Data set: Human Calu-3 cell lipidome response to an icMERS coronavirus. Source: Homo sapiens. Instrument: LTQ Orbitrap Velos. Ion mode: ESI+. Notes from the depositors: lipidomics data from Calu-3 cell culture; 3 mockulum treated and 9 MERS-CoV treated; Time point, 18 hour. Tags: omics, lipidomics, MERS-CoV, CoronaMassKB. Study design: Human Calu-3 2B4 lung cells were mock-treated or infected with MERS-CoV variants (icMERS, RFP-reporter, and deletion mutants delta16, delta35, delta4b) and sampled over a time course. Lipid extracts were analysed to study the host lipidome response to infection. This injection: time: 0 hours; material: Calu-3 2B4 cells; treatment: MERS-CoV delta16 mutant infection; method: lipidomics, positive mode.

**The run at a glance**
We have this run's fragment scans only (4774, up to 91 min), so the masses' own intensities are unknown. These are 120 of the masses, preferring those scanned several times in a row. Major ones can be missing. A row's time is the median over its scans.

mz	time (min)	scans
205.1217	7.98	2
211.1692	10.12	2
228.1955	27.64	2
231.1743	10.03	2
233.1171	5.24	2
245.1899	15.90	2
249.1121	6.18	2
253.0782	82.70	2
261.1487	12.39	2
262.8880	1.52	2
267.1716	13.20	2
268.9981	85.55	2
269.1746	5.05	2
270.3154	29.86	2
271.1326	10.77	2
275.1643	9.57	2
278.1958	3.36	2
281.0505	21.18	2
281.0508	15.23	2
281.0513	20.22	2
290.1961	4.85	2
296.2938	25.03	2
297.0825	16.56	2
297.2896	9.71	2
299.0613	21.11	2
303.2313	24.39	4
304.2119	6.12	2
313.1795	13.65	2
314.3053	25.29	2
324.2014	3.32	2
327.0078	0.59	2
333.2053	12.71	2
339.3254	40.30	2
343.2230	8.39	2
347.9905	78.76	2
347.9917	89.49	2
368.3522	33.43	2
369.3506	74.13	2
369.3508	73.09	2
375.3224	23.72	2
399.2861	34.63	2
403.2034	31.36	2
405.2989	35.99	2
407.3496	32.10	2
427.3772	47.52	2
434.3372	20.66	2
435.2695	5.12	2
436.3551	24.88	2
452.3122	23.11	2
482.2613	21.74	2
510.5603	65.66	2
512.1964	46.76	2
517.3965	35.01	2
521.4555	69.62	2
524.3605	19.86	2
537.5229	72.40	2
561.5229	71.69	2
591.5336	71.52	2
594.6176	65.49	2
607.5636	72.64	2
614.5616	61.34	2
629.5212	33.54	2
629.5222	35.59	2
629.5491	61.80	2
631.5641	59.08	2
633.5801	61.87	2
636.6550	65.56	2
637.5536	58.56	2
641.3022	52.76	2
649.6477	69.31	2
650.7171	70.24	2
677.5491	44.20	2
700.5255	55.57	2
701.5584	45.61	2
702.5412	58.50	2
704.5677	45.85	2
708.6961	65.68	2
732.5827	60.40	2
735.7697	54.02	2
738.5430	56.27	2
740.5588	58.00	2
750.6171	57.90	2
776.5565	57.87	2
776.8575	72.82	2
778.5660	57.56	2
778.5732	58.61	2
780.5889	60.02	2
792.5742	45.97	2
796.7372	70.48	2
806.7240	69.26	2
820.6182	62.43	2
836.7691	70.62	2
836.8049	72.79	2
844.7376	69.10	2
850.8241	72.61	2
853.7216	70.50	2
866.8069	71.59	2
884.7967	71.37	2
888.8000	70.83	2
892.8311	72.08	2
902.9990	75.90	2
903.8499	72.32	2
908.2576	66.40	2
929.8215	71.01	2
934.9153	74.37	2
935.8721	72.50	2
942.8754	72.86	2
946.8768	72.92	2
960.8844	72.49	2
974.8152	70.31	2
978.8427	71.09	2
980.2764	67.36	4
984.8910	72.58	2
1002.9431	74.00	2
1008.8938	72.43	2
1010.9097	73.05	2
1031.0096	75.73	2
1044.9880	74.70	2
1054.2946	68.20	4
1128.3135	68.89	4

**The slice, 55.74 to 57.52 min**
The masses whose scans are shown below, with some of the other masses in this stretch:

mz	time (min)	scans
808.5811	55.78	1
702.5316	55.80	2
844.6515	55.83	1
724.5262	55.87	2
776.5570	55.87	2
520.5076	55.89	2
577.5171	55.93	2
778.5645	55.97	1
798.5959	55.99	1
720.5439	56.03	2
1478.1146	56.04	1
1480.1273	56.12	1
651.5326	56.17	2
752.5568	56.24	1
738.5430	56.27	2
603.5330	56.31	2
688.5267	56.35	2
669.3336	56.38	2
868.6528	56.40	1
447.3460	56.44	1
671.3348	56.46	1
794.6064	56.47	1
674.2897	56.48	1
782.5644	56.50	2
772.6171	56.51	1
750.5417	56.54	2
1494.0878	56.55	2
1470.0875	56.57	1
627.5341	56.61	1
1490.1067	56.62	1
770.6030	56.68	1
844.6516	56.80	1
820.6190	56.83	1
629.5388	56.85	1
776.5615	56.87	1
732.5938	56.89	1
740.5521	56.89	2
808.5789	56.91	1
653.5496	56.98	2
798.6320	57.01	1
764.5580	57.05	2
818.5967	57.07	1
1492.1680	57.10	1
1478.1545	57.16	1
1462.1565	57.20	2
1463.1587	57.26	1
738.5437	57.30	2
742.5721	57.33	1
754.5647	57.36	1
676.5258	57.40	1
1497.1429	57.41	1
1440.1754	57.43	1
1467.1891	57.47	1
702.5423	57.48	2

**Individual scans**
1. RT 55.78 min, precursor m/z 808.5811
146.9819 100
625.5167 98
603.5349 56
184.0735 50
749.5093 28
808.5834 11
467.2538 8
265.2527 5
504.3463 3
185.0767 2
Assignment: Tentative composition C44H84NNaO8P+. Class: Glycerophospholipids. This scan alone may not settle the call.
Peak assignments:
808.5834 precursor
749.5093 C41H75NaO8P+ loss of C3H9N
603.5349 C39H71O4+
467.2538 C23H41NaO6P+
265.2527 C18H33O+
146.9819 C2H5NaO4P+

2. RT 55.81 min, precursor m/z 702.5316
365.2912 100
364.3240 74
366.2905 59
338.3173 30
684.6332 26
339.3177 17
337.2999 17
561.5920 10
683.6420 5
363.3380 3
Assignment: Tentative composition C39H75NO7P+. The selected precursor is its M+2 isotope peak.

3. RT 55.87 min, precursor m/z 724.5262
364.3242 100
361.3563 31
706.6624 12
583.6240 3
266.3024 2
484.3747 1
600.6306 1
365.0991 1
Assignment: Composition C41H75NO7P+; not identified further. Class: Glycerophospholipids. This scan alone may not settle the call.

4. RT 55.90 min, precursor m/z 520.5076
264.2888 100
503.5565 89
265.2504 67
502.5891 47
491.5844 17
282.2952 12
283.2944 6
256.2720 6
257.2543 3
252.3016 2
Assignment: Composition C34H66NO2+; not identified further. This scan alone may not settle the call. Much of the strong signal is not assigned to this ion.

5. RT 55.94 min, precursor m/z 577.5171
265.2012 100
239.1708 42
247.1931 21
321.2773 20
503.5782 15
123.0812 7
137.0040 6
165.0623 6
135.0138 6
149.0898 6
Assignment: Composition C37H69O4+; not identified further. This scan alone may not settle the call. Much of the strong signal is not assigned to this ion.

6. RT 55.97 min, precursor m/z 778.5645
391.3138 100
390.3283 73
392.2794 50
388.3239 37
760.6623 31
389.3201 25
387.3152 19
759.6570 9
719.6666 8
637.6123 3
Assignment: A weak lead: PE O-40:7, C45H78NO7P, [M+H]+. The selected precursor is its M+2 isotope peak.

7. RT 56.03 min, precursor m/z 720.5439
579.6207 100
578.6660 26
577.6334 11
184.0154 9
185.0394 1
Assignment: Tentative composition C39H77NO8P+. The selected precursor is its M+2 isotope peak.

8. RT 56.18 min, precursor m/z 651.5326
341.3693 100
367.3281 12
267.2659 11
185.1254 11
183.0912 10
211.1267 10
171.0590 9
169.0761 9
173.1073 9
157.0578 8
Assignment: Composition C43H71O4+; not identified further. This scan alone may not settle the call. Much of the strong signal is not assigned to this ion.

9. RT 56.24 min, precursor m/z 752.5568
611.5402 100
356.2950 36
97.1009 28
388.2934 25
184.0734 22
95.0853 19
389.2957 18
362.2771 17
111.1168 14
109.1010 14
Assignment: Composition C43H79NO7P+; not identified further. Class: Glycerophospholipids.
Peak assignments:
611.5402 C41H71O3+ loss of C2H8NO4P
356.2950 C24H38NO+
184.0734 C5H15NO4P+
111.1168 C8H15+
109.1010 C8H13+
97.1009 C7H13+
95.0853 C7H11+

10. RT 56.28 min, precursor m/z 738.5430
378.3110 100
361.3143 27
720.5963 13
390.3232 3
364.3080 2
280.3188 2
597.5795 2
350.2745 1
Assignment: Composition C42H77NO7P+; not identified further. Class: Glycerophospholipids. This scan alone may not settle the call.
Peak assignments:
378.3110 C24H42O3+•

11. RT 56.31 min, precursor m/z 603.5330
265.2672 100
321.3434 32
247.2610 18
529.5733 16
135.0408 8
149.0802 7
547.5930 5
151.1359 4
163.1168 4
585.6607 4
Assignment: Composition C39H71O4+; not identified further. This scan alone may not settle the call. Much of the strong signal is not assigned to this ion.

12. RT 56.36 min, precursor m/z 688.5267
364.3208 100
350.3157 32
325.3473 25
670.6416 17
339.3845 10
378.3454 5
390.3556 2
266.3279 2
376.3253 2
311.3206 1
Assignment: C38H75NO7P+; most likely C38H74NO7P as [M+H]+. No structure assigned. Class: Glycerophospholipids. This scan alone may not settle the call.
Peak assignments:
364.3208 C23H42NO2+
325.3473 C22H45O+

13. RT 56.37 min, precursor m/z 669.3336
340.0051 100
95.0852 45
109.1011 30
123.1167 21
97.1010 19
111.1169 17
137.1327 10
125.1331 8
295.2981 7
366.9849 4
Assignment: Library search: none. Formula: undetermined. Fragments with one fitting formula: 137.1327 C10H17+, 123.1167 C9H15+, 111.1169 C8H15+, 109.1011 C8H13+, 97.1010 C7H13+, 95.0852 C7H11+.

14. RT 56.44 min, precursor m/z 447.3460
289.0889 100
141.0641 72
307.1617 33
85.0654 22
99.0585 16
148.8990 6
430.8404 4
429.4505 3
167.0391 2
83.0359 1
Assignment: Tentative composition C28H47O4+. This scan alone may not settle the call. Much of the strong signal is not assigned to this ion.

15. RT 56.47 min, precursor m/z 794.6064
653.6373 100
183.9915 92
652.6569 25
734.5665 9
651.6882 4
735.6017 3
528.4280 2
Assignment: Tentative composition C46H85NO7P+. This scan alone may not settle the call.

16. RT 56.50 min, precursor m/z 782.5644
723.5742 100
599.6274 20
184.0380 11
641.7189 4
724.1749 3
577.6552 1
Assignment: Composition C42H82NNaO8P+; not identified further. This scan alone may not settle the call.

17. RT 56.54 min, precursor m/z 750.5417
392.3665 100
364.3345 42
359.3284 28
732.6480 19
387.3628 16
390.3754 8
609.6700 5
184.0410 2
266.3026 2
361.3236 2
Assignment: Composition C43H77NO7P+; not identified further. This scan alone may not settle the call.
Peak assignments:
387.3628 C27H47O+

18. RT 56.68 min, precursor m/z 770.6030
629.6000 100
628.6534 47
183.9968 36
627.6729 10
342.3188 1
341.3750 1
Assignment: Tentative composition C44H85NO7P+. Class: Glycerophospholipids. This scan alone may not settle the call.
Peak assignments:
629.6000 C39H82O3P+ loss of C5H3NO4

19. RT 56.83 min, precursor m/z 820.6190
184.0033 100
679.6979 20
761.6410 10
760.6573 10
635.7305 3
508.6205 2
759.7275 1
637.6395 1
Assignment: Tentative composition C48H87NO7P+. This scan alone may not settle the call.

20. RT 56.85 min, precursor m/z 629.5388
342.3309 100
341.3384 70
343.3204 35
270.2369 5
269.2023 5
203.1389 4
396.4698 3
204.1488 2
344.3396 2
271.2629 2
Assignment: Tentative composition C41H71O4+. The selected precursor is its M+2 isotope peak.

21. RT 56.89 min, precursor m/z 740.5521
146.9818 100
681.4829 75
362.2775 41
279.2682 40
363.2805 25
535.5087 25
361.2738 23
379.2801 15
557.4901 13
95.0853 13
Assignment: C40H80NNaO7P+; most likely C40H80NO7P as [M+Na]+. No structure assigned.
Peak assignments:
681.4829 C37H71NaO7P+ loss of C3H9N
535.5087 C35H67O3+
379.2801 C21H40NaO4+
361.2738 C23H37O3+
279.2682 C19H35O+
146.9818 C2H5NaO4P+
95.0853 C7H11+

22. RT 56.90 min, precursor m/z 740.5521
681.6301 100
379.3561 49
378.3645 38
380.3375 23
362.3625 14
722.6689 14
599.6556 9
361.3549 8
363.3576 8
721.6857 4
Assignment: Tentative composition C40H80NNaO7P+. This scan alone may not settle the call. Much of the strong signal is not assigned to this ion.

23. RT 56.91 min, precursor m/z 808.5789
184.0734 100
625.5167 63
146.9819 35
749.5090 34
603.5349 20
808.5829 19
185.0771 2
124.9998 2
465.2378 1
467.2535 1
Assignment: Tentative composition C44H84NNaO8P+. Class: Glycerophospholipids. This scan alone may not settle the call.
Peak assignments:
808.5829 precursor
749.5090 C41H75NaO8P+ loss of C3H9N
603.5349 C39H71O4+
146.9819 C2H5NaO4P+

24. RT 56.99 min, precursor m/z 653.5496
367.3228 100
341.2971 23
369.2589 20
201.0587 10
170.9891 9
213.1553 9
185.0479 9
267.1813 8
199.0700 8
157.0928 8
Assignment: Composition C43H73O4+; not identified further. This scan alone may not settle the call.

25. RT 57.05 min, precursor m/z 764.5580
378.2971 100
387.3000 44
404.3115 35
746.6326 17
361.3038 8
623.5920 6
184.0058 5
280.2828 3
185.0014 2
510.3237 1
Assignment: Composition C44H79NO7P+; not identified further. This scan alone may not settle the call.

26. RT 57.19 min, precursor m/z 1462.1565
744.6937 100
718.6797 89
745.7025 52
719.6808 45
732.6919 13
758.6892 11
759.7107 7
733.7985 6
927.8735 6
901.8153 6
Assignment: Tentative composition C80H164N2NaO14P2+. Another ion of the same compound would help confirm this. Much of the strong signal is not assigned to this ion.

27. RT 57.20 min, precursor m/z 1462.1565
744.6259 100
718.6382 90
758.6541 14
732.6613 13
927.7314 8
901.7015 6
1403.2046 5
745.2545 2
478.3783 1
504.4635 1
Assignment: Tentative composition C80H164N2NaO14P2+. Another ion of the same compound would help confirm this. Much of the strong signal is not assigned to this ion.

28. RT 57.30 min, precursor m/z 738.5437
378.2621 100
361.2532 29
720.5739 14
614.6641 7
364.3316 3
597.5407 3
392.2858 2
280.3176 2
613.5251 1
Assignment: Composition C42H77NO7P+; not identified further. Class: Glycerophospholipids. This scan alone may not settle the call.
Peak assignments:
378.2621 C22H36NO4+
361.2532 C26H33O+

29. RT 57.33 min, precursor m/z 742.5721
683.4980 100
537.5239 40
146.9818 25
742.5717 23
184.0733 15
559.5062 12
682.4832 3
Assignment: Tentative composition C40H82NNaO7P+.
Peak assignments:
742.5717 precursor
683.4980 C37H73NaO7P+ loss of C3H9N
537.5239 C35H69O3+
146.9818 C2H5NaO4P+

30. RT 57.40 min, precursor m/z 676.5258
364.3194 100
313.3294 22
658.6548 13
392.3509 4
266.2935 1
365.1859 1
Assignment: Probably PE O-32:1, C37H74NO7P, as [M+H]+.
Peak assignments:
364.3194 C23H42NO2+

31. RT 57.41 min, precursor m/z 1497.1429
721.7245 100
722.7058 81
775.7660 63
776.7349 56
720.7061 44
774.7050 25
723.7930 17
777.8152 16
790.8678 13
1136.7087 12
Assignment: Tentative composition C82H164NO17P2+. This scan alone may not settle the call. Much of the strong signal is not assigned to this ion.

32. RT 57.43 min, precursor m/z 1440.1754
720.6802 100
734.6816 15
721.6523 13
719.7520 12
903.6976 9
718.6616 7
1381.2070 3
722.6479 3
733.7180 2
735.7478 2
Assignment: Tentative composition C80H165N2O14P2+. Another ion of the same compound would help confirm this. Much of the strong signal is not assigned to this ion.

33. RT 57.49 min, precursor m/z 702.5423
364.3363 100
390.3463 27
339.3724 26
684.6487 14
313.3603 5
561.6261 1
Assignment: Tentative composition C39H77NO7P+. This scan alone may not settle the call.

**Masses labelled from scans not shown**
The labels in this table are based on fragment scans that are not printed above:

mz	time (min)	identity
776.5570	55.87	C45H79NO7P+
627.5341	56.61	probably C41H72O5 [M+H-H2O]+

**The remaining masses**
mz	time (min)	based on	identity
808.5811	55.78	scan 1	tentatively C44H84NNaO8P+
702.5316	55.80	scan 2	perhaps an isotope peak of C39H75NO7P+
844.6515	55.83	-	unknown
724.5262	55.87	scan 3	probably C41H75NO7P+
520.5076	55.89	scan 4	probably C34H66NO2+ (the spectrum may be mixed)
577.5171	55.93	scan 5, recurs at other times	probably C37H69O4+ (the spectrum may be mixed) (perhaps background, or a peak's tail)
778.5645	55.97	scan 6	perhaps an isotope peak of C45H79NO7P+
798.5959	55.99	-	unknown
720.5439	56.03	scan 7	perhaps an isotope peak of C39H77NO8P+
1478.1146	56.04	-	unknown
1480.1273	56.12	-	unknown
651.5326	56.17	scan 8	probably C43H71O4+ (the spectrum may be mixed)
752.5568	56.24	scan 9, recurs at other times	C43H79NO7P+ (perhaps background, or a peak's tail)
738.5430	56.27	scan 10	probably C42H77NO7P+
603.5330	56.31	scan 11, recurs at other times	probably C39H71O4+ (the spectrum may be mixed) (perhaps background, or a peak's tail)
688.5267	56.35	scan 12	probably C38H74NO7P [M+H]+
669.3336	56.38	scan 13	unknown
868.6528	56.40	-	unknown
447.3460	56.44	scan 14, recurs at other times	tentatively C28H47O4+ (the spectrum may be mixed) (perhaps background, or a peak's tail)
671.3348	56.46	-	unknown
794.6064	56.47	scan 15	tentatively C46H85NO7P+
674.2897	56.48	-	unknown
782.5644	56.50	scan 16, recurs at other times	probably C42H82NNaO8P+ (perhaps background, or a peak's tail)
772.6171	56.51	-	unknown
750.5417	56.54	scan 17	probably C43H77NO7P+
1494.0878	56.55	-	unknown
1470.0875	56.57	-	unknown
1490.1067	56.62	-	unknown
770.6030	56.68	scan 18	tentatively C44H85NO7P+
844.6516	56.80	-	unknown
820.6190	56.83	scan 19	tentatively C48H87NO7P+
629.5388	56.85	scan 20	perhaps an isotope peak of C41H71O4+
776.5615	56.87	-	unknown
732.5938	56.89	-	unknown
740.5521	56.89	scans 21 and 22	probably C40H80NO7P [M+Na]+
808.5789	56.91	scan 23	tentatively C44H84NNaO8P+
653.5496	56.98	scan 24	probably C43H73O4+
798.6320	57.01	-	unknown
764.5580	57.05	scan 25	probably C44H79NO7P+
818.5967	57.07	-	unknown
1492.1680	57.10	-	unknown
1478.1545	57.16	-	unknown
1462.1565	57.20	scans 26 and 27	tentatively C80H164N2NaO14P2+ (the spectrum may be mixed)
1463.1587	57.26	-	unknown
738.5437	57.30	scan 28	probably C42H77NO7P+
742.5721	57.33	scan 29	tentatively C40H82NNaO7P+
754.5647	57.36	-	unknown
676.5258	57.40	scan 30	likely PE O-32:1, C37H74NO7P [M+H]+
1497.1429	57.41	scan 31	tentatively C82H164NO17P2+ (the spectrum may be mixed)
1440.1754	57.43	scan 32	tentatively C80H165N2O14P2+ (the spectrum may be mixed)
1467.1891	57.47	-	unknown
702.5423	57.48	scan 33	tentatively C39H77NO7P+